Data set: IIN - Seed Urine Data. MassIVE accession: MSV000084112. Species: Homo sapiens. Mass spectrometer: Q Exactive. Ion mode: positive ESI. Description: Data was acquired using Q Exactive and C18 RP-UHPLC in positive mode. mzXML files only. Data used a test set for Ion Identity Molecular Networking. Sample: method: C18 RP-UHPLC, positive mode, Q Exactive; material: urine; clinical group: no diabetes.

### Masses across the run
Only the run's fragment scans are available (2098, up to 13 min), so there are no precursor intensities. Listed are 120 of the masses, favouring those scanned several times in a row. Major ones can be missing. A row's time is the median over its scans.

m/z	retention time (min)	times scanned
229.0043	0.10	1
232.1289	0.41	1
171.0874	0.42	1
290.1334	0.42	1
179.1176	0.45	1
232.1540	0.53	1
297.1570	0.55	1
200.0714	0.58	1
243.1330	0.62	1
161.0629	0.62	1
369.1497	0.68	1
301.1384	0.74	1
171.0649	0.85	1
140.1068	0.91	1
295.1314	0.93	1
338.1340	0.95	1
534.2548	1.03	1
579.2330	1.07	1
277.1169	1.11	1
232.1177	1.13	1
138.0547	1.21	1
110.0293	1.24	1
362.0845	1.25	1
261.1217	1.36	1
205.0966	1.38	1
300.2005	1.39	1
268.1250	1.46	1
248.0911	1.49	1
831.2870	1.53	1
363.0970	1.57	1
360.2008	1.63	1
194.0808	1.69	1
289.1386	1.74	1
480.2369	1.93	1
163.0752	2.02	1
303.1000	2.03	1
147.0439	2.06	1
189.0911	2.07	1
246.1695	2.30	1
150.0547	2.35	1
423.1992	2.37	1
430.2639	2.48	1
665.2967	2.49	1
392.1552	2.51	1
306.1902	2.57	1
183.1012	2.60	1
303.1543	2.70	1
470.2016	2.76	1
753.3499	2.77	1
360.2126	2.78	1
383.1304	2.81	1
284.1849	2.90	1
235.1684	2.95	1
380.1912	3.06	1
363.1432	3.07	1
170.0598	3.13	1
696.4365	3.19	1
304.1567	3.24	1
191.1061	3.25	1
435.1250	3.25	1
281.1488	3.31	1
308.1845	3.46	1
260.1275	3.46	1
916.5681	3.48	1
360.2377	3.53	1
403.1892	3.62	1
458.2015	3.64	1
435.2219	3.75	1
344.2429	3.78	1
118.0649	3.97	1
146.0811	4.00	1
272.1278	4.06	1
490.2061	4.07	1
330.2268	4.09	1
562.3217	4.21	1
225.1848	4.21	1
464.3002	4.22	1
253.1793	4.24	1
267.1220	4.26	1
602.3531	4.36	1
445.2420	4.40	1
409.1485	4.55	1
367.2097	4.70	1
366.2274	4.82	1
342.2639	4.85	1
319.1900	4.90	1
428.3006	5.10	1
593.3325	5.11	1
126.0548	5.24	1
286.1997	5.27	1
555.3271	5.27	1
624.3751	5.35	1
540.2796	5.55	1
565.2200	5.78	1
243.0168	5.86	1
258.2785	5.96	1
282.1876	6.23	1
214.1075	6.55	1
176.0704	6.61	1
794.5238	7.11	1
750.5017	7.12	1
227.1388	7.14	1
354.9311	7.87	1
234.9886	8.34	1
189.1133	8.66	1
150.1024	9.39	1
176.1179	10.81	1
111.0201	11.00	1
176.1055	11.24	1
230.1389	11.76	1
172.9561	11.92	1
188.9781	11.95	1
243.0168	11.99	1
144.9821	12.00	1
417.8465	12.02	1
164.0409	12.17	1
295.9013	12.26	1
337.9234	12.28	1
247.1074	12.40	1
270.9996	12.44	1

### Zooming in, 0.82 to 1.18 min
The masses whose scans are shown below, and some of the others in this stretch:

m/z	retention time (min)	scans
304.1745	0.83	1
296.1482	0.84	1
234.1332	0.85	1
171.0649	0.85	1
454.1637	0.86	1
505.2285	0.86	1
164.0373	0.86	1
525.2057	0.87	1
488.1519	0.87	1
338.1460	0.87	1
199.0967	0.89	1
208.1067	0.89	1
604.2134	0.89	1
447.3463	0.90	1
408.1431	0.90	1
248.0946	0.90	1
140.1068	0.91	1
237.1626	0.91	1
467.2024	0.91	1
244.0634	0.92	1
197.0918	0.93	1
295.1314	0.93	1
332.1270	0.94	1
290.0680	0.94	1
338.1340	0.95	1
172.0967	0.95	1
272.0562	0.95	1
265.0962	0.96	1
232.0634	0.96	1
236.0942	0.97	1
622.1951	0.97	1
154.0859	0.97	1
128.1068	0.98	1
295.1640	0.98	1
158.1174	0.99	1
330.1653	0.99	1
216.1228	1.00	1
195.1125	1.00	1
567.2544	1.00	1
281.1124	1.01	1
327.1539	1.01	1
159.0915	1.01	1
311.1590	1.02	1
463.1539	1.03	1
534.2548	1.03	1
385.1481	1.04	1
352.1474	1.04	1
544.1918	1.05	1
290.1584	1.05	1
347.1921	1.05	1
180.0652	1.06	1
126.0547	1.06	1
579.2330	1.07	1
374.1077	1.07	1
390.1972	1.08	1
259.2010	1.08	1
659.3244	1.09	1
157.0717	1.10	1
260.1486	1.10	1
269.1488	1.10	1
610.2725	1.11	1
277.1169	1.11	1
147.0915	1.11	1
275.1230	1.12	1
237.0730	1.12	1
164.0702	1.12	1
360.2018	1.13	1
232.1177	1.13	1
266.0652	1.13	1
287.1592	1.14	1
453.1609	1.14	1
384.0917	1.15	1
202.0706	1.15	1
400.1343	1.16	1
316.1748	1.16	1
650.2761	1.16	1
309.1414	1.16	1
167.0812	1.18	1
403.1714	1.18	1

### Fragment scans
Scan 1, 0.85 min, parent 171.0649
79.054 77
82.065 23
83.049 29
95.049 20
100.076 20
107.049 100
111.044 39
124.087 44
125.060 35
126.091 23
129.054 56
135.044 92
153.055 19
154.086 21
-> Precursor loses 2 H2O to 135.044, C2H2O to 129.054, C2H4O2 to 111.044, CH2O2 + H2O to 107.049. Fragments with one fitting formula: 153.055 C8H9O3+, 129.054 C6H9O3+, 125.060 C7H9O2+, 111.044 C6H7O2+, 107.049 C7H7O+, 95.049 C6H7O+, 83.049 C5H7O+, 79.054 C6H7+. No formula scored well. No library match.

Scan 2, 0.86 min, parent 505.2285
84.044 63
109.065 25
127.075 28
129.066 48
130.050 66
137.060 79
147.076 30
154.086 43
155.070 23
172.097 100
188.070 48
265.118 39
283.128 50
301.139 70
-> Likely formula C24H32N4O8 ([M+H]+, ion C24H33N4O8+). (p = 0.96). Likely class: Carboxylic acids and derivatives.
Peak assignments:
m/z 84.044 C4H6NO+
m/z 109.065 C7H9O+
m/z 127.075 C7H11O2+
m/z 129.066 C5H9N2O2+
m/z 130.050 C5H8NO3+
m/z 137.060 C8H9O2+
m/z 147.076 C5H11N2O3+
m/z 154.086 C8H12NO2+
m/z 155.070 C8H11O3+
m/z 172.097 C8H14NO3+
m/z 188.070 C11H10NO2+
m/z 265.118 C13H17N2O4+
m/z 283.128 C13H19N2O5+
m/z 301.139 C13H21N2O6+

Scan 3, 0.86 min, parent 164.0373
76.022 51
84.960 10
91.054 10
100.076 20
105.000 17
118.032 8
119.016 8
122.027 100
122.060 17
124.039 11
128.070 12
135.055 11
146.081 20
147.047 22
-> Likely formula C5H9NO3S ([M+H]+, ion C5H10NO3S+). (p = 0.95). Likely class: Carboxylic acids and derivatives.
Candidates for C5H9NO3S [M+H]+, with the chance of each:
0.28 N-acetyl-l-cysteine, CC(=O)NC(CS)C(=O)O
0.08 S-Acetyl-Cysteine, CC(=O)SCC(N)C(=O)O
0.64 none of these
Peak assignments:
m/z 76.022 C2H6NS+ loss of C3H4O3
m/z 100.076 C5H10NO+ loss of O2S
m/z 105.000 C3H5O2S+ loss of C2H5NO
m/z 118.032 C4H8NOS+ loss of CH2O2
m/z 119.016 C4H7O2S+ loss of CH3NO
m/z 122.027 C3H8NO2S+ loss of C2H2O

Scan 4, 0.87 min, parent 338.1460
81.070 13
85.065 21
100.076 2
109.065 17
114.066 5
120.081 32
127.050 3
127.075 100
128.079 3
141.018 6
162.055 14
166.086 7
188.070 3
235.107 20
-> Composition C13H24NO9+; not identified further. (p = 0.95).
Peak assignments:
m/z 81.070 C6H9+
m/z 85.065 C5H9O+
m/z 109.065 C7H9O+
m/z 127.075 C7H11O2+
m/z 141.018 C6H5O4+
m/z 162.055 C9H8NO2+
m/z 166.086 C9H12NO2+

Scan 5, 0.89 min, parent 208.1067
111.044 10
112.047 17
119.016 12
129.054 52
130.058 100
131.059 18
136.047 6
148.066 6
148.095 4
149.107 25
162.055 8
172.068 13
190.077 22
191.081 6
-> Fragments with one fitting formula: 149.107 C9H13N2+, 129.054 C6H9O3+, 111.044 C6H7O2+. No formula scored well. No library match.

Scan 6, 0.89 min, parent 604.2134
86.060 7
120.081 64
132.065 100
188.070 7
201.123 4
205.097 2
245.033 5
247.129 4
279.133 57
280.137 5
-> Fragments with one fitting formula: 132.065 C5H10NO3+, 120.081 C8H10N+, 86.060 C4H8NO+. Often a marker: 120.081 (phenylalanine immonium); isomers are possible. Tentative formulas, best first: C28H34N3O12+ 0.17. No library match.

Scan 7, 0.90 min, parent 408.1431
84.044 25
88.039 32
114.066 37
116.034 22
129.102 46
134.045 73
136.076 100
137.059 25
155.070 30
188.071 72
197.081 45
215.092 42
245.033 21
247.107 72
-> Tentative formulas, best first: C15H26N3O8S+ 0.66. If right, neutral C15H25N3O8S, [M+H]+. Under C15H26N3O8S+: assigned product ions: 247.107 C13H15N2O3+, 245.033 C6H13O8S+, 215.092 C10H15O5+, 197.081 C10H13O4+, 188.071 C11H10NO2+, 155.070 C8H11O3+, 137.059 C8H9O2+, 136.076 C8H10NO+, 134.045 C4H8NO4+, 129.102 C6H13N2O+, 116.034 C4H6NO3+, 114.066 C4H8N3O+, 88.039 C3H6NO2+, 84.044 C4H6NO+. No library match.

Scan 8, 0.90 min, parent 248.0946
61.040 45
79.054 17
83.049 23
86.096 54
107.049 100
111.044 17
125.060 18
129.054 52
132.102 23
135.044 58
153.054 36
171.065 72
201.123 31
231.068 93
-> Composition C10H18NO4S+; not identified further. (p = 0.97).
Peak assignments:
m/z 79.054 C6H7+
m/z 83.049 C5H7O+
m/z 107.049 C7H7O+
m/z 111.044 C6H7O2+
m/z 125.060 C7H9O2+
m/z 129.054 C6H9O3+
m/z 135.044 C8H7O2+
m/z 153.054 C8H9O3+
m/z 171.065 C8H11O4+ loss of C2H7NS
m/z 231.068 C10H15O4S+ loss of NH3

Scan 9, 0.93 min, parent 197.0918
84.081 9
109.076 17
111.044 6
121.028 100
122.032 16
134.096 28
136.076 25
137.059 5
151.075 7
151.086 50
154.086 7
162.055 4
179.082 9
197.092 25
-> Composition C9H13N2O3+; not identified further. (p = 0.99).
Peak assignments:
m/z 84.081 C5H10N+
m/z 109.076 C6H9N2+ loss of C3H4O3
m/z 111.044 C6H7O2+ loss of C3H6N2O
m/z 121.028 C7H5O2+ loss of C2H8N2O
m/z 136.076 C8H10NO+ loss of CH3NO2
m/z 137.059 C8H9O2+ loss of CH4N2O
m/z 151.086 C8H11N2O+ loss of CH2O2
m/z 154.086 C8H12NO2+ loss of HNCO
m/z 162.055 C9H8NO2+ loss of H2O + NH3
m/z 179.082 C9H11N2O2+ loss of H2O
m/z 197.092 C9H13N2O3+ precursor

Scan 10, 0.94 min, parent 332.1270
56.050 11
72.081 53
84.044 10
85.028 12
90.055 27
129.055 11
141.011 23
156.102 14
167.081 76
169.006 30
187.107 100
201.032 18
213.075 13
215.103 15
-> Ion formula probably C13H22N3O5S+. (p = 0.77).
Peak assignments:
m/z 56.050 C3H6N+
m/z 72.081 C4H10N+
m/z 84.044 C4H6NO+
m/z 85.028 C4H5O2+
m/z 90.055 C3H8NO2+
m/z 129.055 C6H9O3+
m/z 141.011 C5H5N2OS+
m/z 156.102 C8H14NO2+
m/z 167.081 C8H11N2O2+
m/z 169.006 C6H5N2O2S+
m/z 187.107 C8H15N2O3+
m/z 201.032 C7H9N2O3S+
m/z 213.075 C10H13O5+
m/z 215.103 C9H15N2O4+

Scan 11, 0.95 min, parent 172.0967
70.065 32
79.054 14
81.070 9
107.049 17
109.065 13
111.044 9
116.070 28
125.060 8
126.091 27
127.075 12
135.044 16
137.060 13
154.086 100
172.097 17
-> Composition C8H14NO3+; not identified further. (p = 1.00).
Peak assignments:
m/z 70.065 C4H8N+
m/z 79.054 C6H7+ loss of C2H7NO3
m/z 81.070 C6H9+ loss of C2H5NO3
m/z 107.049 C7H7O+
m/z 109.065 C7H9O+ loss of CH5NO2
m/z 111.044 C6H7O2+ loss of C2H7NO
m/z 116.070 C5H10NO2+ loss of C3H4O
m/z 125.060 C7H9O2+ loss of CH5NO
m/z 126.091 C7H12NO+ loss of CH2O2
m/z 127.075 C7H11O2+ loss of CH3NO
m/z 137.060 C8H9O2+ loss of H2O + NH3
m/z 154.086 C8H12NO2+ loss of H2O
m/z 172.097 C8H14NO3+ precursor

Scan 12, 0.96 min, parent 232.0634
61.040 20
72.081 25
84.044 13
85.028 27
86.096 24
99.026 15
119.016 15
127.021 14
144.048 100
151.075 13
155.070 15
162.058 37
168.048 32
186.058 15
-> Composition C9H14NO4S+; not identified further. (p = 0.93).
Candidates for C9H15NO5S [M+H-H2O]+, with the chance of each:
0.07 CC(=O)NC(CSCC(C)C(=O)O)C(=O)O
0.03 CC(=O)NC(CSCCCC(=O)O)C(=O)O (in silico)
0.90 none of these
Peak assignments:
m/z 72.081 C4H10N+
m/z 84.044 C4H6NO+
m/z 85.028 C4H5O2+
m/z 86.096 C5H12N+
m/z 99.026 C5H7S+
m/z 119.016 C4H7O2S+
m/z 127.021 C6H7OS+
m/z 144.048 C6H10NOS+ loss of C3H4O3
m/z 151.075 C9H11O2+ loss of H3NO2S
m/z 155.070 C8H11O3+ loss of CH3NOS
m/z 162.058 C6H12NO2S+ loss of C3H2O2
m/z 168.048 C8H10NOS+ loss of CH2O2 + H2O
m/z 186.058 C8H12NO2S+ loss of CH2O2

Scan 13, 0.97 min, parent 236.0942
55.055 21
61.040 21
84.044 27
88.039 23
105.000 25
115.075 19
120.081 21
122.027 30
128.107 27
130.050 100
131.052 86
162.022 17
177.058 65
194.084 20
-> Likely formula C9H17NO4S ([M+H]+, ion C9H18NO4S+). (p = 0.98). Likely class: Carboxylic acids and derivatives.
Candidates for C9H17NO4S [M+H]+, with the chance of each:
0.12 2-acetamido-3-(4-hydroxybutan-2-ylsulfanyl)propanoic acid, CC(=O)NC(CSC(C)CCO)C(=O)O
0.05 CC(=O)NC(CSCC(C)CO)C(=O)O
0.83 none of these
Peak assignments:
m/z 55.055 C4H7+
m/z 84.044 C4H6NO+
m/z 88.039 C3H6NO2+
m/z 105.000 C3H5O2S+
m/z 115.075 C6H11O2+
m/z 120.081 C8H10N+
m/z 122.027 C3H8NO2S+
m/z 128.107 C7H14NO+
m/z 130.050 C5H8NO3+
m/z 131.052 C6H11OS+
m/z 162.022 C5H8NO3S+ loss of C4H10O
m/z 177.058 C7H13O3S+ loss of C2H5NO
m/z 194.084 C7H16NO3S+ loss of C2H2O

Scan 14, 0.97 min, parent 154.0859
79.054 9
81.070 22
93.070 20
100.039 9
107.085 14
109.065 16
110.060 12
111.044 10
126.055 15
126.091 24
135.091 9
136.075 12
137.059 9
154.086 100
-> Ion formula probably C8H12NO2+. (p = 0.87).
Peak assignments:
m/z 79.054 C6H7+ loss of C2H5NO2
m/z 81.070 C6H9+ loss of C2H3NO2
m/z 93.070 C7H9+ loss of CH3NO2
m/z 100.039 C4H6NO2+ loss of C4H6
m/z 109.065 C7H9O+ loss of CH3NO
m/z 110.060 C6H8NO+ loss of C2H4O
m/z 111.044 C6H7O2+ loss of C2H5N
m/z 126.055 C6H8NO2+ loss of C2H4
m/z 126.091 C7H12NO+ loss of CO
m/z 136.075 C8H10NO+ loss of H2O
m/z 137.059 C8H9O2+ loss of NH3
m/z 154.086 C8H12NO2+ precursor

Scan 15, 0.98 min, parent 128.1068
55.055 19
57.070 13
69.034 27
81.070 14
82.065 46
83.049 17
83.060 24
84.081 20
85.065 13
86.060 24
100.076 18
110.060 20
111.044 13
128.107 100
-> Composition C7H14NO+; not identified further. (p = 0.99).
Peak assignments:
m/z 55.055 C4H7+ loss of C3H7NO
m/z 57.070 C4H9+ loss of C3H5NO
m/z 69.034 C4H5O+ loss of C3H9N
m/z 81.070 C6H9+ loss of CH5NO
m/z 82.065 C5H8N+ loss of C2H6O
m/z 83.049 C5H7O+ loss of C2H7N
m/z 84.081 C5H10N+ loss of C2H4O
m/z 85.065 C5H9O+ loss of C2H5N
m/z 86.060 C4H8NO+ loss of C3H6
m/z 100.076 C5H10NO+ loss of C2H4
m/z 128.107 C7H14NO+ precursor

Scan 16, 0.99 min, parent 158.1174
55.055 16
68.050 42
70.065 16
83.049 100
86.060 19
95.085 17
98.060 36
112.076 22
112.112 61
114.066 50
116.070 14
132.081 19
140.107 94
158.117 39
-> Composition C8H16NO2+; not identified further. (p = 0.97).
Peak assignments:
m/z 55.055 C4H7+
m/z 68.050 C4H6N+ loss of C4H10O2
m/z 70.065 C4H8N+ loss of C4H8O2
m/z 83.049 C5H7O+ loss of C3H9NO
m/z 86.060 C4H8NO+ loss of C4H8O
m/z 95.085 C7H11+ loss of CH5NO2
m/z 98.060 C5H8NO+ loss of C3H8O
m/z 112.076 C6H10NO+ loss of C2H6O
m/z 112.112 C7H14N+ loss of CH2O2
m/z 140.107 C8H14NO+ loss of H2O
m/z 158.117 C8H16NO2+ precursor

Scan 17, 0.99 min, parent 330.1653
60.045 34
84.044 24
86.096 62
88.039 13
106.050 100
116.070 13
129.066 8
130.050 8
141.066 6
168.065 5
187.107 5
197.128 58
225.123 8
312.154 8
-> Composition C14H24N3O6+; not identified further. (p = 0.97).
Peak assignments:
m/z 60.045 C2H6NO+
m/z 84.044 C4H6NO+
m/z 86.096 C5H12N+
m/z 88.039 C3H6NO2+
m/z 106.050 C3H8NO3+
m/z 116.070 C5H10NO2+
m/z 129.066 C5H9N2O2+
m/z 130.050 C5H8NO3+
m/z 141.066 C6H9N2O2+
m/z 168.065 C8H10NO3+
m/z 187.107 C8H15N2O3+
m/z 197.128 C10H17N2O2+
m/z 225.123 C11H17N2O3+
m/z 312.154 C14H22N3O5+ loss of H2O

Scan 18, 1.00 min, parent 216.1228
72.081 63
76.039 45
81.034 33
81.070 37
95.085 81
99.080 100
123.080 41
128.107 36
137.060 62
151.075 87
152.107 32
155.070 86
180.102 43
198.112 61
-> Likely formula C10H17NO4 ([M+H]+, ion C10H18NO4+). (p = 0.95).
Peak assignments:
m/z 72.081 C4H10N+
m/z 76.039 C2H6NO2+
m/z 81.034 C5H5O+
m/z 81.070 C6H9+
m/z 95.085 C7H11+
m/z 99.080 C6H11O+
m/z 123.080 C8H11O+ loss of C2H7NO3
m/z 128.107 C7H14NO+ loss of C3H4O3
m/z 137.060 C8H9O2+
m/z 151.075 C9H11O2+
m/z 152.107 C9H14NO+ loss of CH2O2 + H2O
m/z 155.070 C8H11O3+ loss of C2H7NO
m/z 180.102 C10H14NO2+ loss of 2 H2O
m/z 198.112 C10H16NO3+ loss of H2O

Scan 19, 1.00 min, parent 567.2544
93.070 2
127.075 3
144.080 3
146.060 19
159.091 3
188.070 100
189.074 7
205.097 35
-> Tentative formulas, best first: C28H43N2O6S2+ 0.32. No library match.

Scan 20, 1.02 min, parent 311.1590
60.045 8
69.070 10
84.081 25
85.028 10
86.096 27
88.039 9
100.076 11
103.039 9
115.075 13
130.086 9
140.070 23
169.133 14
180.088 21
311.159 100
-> Ion formula probably C15H23N2O5+. The call may need more than this one scan. (p = 0.60).
Peak assignments:
m/z 60.045 C2H6NO+
m/z 69.070 C5H9+
m/z 84.081 C5H10N+
m/z 85.028 C4H5O2+
m/z 86.096 C5H12N+
m/z 88.039 C3H6NO2+
m/z 100.076 C5H10NO+
m/z 103.039 C4H7O3+
m/z 115.075 C6H11O2+
m/z 130.086 C6H12NO2+
m/z 140.070 C7H10NO2+
m/z 169.133 C9H17N2O+
m/z 311.159 C15H23N2O5+ precursor

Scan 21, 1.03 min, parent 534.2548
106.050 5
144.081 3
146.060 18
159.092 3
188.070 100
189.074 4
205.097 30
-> Composition C25H36N5O8+; not identified further. (p = 0.90).
Peak assignments:
m/z 106.050 C3H8NO3+
m/z 146.060 C9H8NO+
m/z 188.070 C11H10NO2+
m/z 205.097 C11H13N2O2+

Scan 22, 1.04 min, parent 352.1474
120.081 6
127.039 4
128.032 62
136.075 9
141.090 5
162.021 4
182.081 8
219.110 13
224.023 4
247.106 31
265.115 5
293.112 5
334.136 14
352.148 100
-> Likely formula C14H23N3O6 ([M+Na]+, ion C14H23N3NaO6+). (p = 0.92).
Peak assignments:
m/z 120.081 C8H10N+
m/z 127.039 C6H7O3+
m/z 128.032 C3H7NNaO3+
m/z 136.075 C8H10NO+
m/z 141.090 C8H13O2+
m/z 182.081 C9H12NO3+
m/z 219.110 C10H16N2NaO2+
m/z 247.106 C11H16N2NaO3+
m/z 265.115 C11H18N2NaO4+ loss of C3H5NO2
m/z 334.136 C14H21N3NaO5+ loss of H2O
m/z 352.148 C14H23N3NaO6+ precursor

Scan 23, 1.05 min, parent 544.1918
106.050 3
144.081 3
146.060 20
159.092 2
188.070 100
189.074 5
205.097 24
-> Tentative formulas, best first: C26H30N3O10+ 0.24. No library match.

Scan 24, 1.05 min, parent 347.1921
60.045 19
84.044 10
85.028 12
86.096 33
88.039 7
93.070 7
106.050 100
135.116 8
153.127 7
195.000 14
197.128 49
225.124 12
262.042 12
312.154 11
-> Elutes with scan 22, and the two masses fit one molecule, C14H23N3O6, as [M+Na]+ there and [M+NH4]+ here. That would make the ion C14H27N4O6+.
Candidates, with the chance of each:
0.05 Gln-Ile-Ser, CCC(C)C(NC(=O)C(N)CCC(N)=O)C(=O)NC(CO)C(=O)O as [M+H]+
0.05 Gln-Leu-Ser, CC(C)CC(NC(=O)C(N)CCC(N)=O)C(=O)NC(CO)C(=O)O as [M+H]+
0.04 CC(C)CC(NC(=O)C1CCC(=O)N1)C(=O)NC(CO)C(=O)O as [M+NH4]+ (in silico)
0.86 none of these
Peak assignments:
m/z 60.045 C2H6NO+
m/z 84.044 C4H6NO+
m/z 85.028 C4H5O2+
m/z 86.096 C5H12N+
m/z 88.039 C3H6NO2+
m/z 93.070 C7H9+
m/z 106.050 C3H8NO3+
m/z 135.116 C10H15+
m/z 153.127 C10H17O+
m/z 197.128 C10H17N2O2+
m/z 225.124 C11H17N2O3+
m/z 312.154 C14H22N3O5+ loss of H2O + NH3

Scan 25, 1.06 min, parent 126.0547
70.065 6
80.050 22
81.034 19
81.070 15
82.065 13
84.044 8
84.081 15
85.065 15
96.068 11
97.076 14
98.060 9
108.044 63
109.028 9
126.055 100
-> Likely formula C6H7NO2 ([M+H]+, ion C6H8NO2+). (p = 0.86).
Peak assignments:
m/z 70.065 C4H8N+ loss of C2O2
m/z 80.050 C5H6N+ loss of CH2O2
m/z 81.034 C5H5O+ loss of CH3NO
m/z 82.065 C5H8N+ loss of CO2
m/z 84.044 C4H6NO+ loss of C2H2O
m/z 98.060 C5H8NO+ loss of CO
m/z 108.044 C6H6NO+ loss of H2O
m/z 109.028 C6H5O2+ loss of NH3
m/z 126.055 C6H8NO2+ precursor

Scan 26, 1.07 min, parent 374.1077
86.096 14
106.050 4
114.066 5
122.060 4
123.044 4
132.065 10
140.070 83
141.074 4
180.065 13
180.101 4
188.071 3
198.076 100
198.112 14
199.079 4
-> Likely formula C15H19NO10 ([M+H]+, ion C15H20NO10+). (p = 0.99). Likely class: Organooxygen compounds.
Peak assignments:
m/z 86.096 C5H12N+
m/z 106.050 C3H8NO3+
m/z 123.044 C7H7O2+
m/z 132.065 C5H10NO3+
m/z 140.070 C7H10NO2+
m/z 180.065 C9H10NO3+
m/z 180.101 C10H14NO2+
m/z 198.076 C9H12NO4+
m/z 198.112 C10H16NO3+

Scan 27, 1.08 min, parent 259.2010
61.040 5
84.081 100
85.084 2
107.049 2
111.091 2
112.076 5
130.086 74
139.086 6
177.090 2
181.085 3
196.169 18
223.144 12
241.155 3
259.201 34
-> Likely formula C13H26N2O3 ([M+H]+, ion C13H27N2O3+). (p = 0.94). Likely class: Carboxylic acids and derivatives.
Peak assignments:
m/z 84.081 C5H10N+
m/z 112.076 C6H10NO+
m/z 130.086 C6H12NO2+
m/z 139.086 C7H11N2O+
m/z 196.169 C12H22NO+ loss of CH5NO2
m/z 259.201 C13H27N2O3+ precursor

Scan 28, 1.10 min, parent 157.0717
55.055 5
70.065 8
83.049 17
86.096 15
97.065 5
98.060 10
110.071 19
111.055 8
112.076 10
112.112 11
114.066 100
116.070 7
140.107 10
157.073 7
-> Composition C5H9N4O2+; not identified further. (p = 1.00).
Peak assignments:
m/z 70.065 C4H8N+ loss of CHN3O2
m/z 114.066 C4H8N3O+ loss of HNCO
m/z 157.073 C5H9N4O2+ precursor

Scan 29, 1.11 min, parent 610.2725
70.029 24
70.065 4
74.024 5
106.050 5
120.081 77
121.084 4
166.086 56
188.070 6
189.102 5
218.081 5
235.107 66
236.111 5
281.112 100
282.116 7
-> Composition C27H40N5O11+; not identified further. (p = 0.92).
Peak assignments:
m/z 70.029 C3H4NO+
m/z 70.065 C4H8N+
m/z 74.024 C2H4NO2+
m/z 106.050 C3H8NO3+
m/z 120.081 C8H10N+
m/z 166.086 C9H12NO2+
m/z 188.070 C11H10NO2+
m/z 189.102 C11H13N2O+
m/z 218.081 C12H12NO3+
m/z 235.107 C12H15N2O3+
m/z 281.112 C13H17N2O5+

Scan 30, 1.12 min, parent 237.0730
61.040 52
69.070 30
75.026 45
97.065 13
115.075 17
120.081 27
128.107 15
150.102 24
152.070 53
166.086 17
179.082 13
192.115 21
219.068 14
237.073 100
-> Precursor loses C6H8O6 to 61.040. Fragments with one fitting formula: 115.075 C6H11O2+, 97.065 C6H9O+, 69.070 C5H9+. No formula scored well. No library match.

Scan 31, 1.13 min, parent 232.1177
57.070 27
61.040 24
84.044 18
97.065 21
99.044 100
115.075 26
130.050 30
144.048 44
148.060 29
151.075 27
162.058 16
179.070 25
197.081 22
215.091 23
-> Composition C10H18NO5+; not identified further. (p = 1.00).
Candidates for C10H17NO5 [M+H]+, with the chance of each:
0.10 CC(C)CC(=O)NC(CCC(=O)O)C(=O)O
0.03 2-(2-methylbutanoylamino)pentanedioic acid, CCC(C)C(=O)NC(CCC(=O)O)C(=O)O
0.03 Glu-C5:0, CCCCC(=O)NC(CCC(=O)O)C(=O)O (in silico)
0.84 none of these
Peak assignments:
m/z 57.070 C4H9+
m/z 84.044 C4H6NO+
m/z 97.065 C6H9O+
m/z 99.044 C5H7O2+
m/z 115.075 C6H11O2+
m/z 130.050 C5H8NO3+
m/z 148.060 C5H10NO4+ loss of C5H8O
m/z 151.075 C9H11O2+
m/z 179.070 C10H11O3+ loss of 2 H2O + NH3
m/z 197.081 C10H13O4+ loss of H2O + NH3
m/z 215.091 C10H15O5+ loss of NH3

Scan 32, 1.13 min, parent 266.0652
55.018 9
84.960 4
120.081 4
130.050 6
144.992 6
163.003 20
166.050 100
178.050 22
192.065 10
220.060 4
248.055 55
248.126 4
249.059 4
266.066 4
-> Likely formula C12H11NO6 ([M+H]+, ion C12H12NO6+). (p = 0.84).
Peak assignments:
m/z 55.018 C3H3O+
m/z 130.050 C5H8NO3+
m/z 166.050 C8H8NO3+
m/z 178.050 C9H8NO3+ loss of C3H4O3
m/z 192.065 C10H10NO3+ loss of C2H2O3
m/z 220.060 C11H10NO4+ loss of CH2O2
m/z 248.055 C12H10NO5+ loss of H2O
m/z 266.066 C12H12NO6+ precursor

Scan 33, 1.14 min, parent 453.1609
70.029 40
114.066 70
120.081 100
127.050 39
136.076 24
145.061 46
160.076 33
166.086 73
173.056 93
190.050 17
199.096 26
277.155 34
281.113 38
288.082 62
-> Likely formula C19H24N4O9 ([M+H]+, ion C19H25N4O9+). (p = 0.99).
Candidates for C19H24N4O9 [M+H]+, with the chance of each:
0.07 NCC(=O)NC(CC(=O)O)C(=O)NC(CC(=O)O)C(=O)NC(Cc1ccccc1)C(=O)O (in silico)
0.04 NC(CC(=O)O)C(=O)NCC(=O)NC(CC(=O)O)C(=O)NC(Cc1ccccc1)C(=O)O (in silico)
0.89 none of these
Peak assignments:
m/z 70.029 C3H4NO+
m/z 114.066 C4H8N3O+
m/z 120.081 C8H10N+
m/z 127.050 C5H7N2O2+
m/z 136.076 C8H10NO+
m/z 145.061 C5H9N2O3+
m/z 160.076 C10H10NO+
m/z 166.086 C9H12NO2+
m/z 173.056 C6H9N2O4+
m/z 190.050 C10H8NO3+
m/z 199.096 C10H15O4+
m/z 277.155 C15H21N2O3+
m/z 281.113 C13H17N2O5+
m/z 288.082 C10H14N3O7+

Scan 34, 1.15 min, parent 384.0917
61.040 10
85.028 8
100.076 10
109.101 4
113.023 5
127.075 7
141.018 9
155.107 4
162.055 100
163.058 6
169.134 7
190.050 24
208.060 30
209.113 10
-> Likely formula C16H17NO10 ([M+H]+, ion C16H18NO10+). (p = 0.95).
Peak assignments:
m/z 85.028 C4H5O2+
m/z 100.076 C5H10NO+
m/z 109.101 C8H13+
m/z 113.023 C5H5O3+
m/z 127.075 C7H11O2+
m/z 141.018 C6H5O4+
m/z 162.055 C9H8NO2+
m/z 190.050 C10H8NO3+
m/z 208.060 C10H10NO4+

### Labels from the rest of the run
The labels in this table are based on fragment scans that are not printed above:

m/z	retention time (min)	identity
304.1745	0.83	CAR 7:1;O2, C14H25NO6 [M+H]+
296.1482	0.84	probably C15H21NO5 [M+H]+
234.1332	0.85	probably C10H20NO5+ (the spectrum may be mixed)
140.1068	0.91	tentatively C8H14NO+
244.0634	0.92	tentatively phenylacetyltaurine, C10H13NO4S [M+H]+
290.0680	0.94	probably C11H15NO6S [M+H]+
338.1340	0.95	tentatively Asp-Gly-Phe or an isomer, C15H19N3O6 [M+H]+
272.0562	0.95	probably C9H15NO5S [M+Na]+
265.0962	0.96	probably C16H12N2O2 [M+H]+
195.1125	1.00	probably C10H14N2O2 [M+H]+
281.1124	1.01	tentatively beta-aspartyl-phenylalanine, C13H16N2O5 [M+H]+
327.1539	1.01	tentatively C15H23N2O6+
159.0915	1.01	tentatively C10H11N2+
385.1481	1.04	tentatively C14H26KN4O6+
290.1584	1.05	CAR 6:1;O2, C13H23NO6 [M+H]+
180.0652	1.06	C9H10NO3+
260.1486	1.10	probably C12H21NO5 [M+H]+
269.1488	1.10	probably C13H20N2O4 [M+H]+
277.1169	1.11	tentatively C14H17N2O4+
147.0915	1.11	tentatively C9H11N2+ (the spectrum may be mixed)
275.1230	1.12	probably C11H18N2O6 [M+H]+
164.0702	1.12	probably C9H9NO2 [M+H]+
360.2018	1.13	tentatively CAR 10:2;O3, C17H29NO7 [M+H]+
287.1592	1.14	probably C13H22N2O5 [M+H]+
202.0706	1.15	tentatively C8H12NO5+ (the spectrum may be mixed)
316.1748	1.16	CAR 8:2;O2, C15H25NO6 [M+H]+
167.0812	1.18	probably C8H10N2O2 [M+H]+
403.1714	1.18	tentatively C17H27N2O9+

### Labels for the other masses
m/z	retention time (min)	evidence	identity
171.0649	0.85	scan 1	unlabelled
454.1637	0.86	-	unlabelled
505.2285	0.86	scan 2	probably C24H32N4O8 [M+H]+
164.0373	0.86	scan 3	probably C5H9NO3S [M+H]+
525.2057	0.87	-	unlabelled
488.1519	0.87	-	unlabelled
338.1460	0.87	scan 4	C13H24NO9+
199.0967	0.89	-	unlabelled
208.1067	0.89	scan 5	unlabelled
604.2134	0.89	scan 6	unlabelled
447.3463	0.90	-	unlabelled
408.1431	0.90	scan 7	unlabelled
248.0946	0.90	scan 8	C10H18NO4S+
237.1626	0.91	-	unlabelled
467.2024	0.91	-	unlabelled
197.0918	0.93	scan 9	C9H13N2O3+
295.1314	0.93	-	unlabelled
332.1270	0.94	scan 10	tentatively C13H22N3O5S+
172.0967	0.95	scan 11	C8H14NO3+
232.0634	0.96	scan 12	C9H14NO4S+
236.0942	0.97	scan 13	probably C9H17NO4S [M+H]+
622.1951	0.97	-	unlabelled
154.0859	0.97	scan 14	tentatively C8H12NO2+
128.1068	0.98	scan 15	C7H14NO+
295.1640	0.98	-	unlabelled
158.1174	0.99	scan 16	C8H16NO2+
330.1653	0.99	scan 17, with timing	probably [M+H]+ of the molecule that gives 347.1921 (C14H23N3O6)
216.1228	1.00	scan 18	probably C10H17NO4 [M+H]+
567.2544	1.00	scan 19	unlabelled
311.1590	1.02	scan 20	tentatively C15H23N2O5+
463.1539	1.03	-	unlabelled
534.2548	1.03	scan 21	C25H36N5O8+
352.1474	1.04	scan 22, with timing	probably [M+Na]+ of the molecule that gives 347.1921 (C14H23N3O6)
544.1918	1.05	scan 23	unlabelled
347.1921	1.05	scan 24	probably C14H23N3O6 [M+NH4]+
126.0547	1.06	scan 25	probably C6H7NO2 [M+H]+
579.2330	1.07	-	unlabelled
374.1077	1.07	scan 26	probably C15H19NO10 [M+H]+
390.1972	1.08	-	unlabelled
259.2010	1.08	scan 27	probably C13H26N2O3 [M+H]+
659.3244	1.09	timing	probably [2M+H]+ of the molecule that gives 347.1921 (C14H23N3O6)
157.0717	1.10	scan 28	C5H9N4O2+
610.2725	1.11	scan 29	C27H40N5O11+
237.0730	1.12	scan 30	unlabelled
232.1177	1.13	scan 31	C10H18NO5+
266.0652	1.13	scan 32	probably C12H11NO6 [M+H]+
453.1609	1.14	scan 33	probably C19H24N4O9 [M+H]+
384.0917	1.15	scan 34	probably C16H17NO10 [M+H]+
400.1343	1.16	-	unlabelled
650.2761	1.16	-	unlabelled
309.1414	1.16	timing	probably [M+Na]+ of the molecule that gives 287.1592 (C13H22N2O5)

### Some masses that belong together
- At 1.05 min, 4 masses probably come from one molecule, C14H23N3O6: 347.1921 [M+NH4]+, 330.1653 [M+H]+, 352.1474 [M+Na]+ and 659.3244 [2M+H]+.
- At 1.14 min, 2 masses probably come from one molecule, C13H22N2O5: 287.1592 [M+H]+ and 309.1414 [M+Na]+.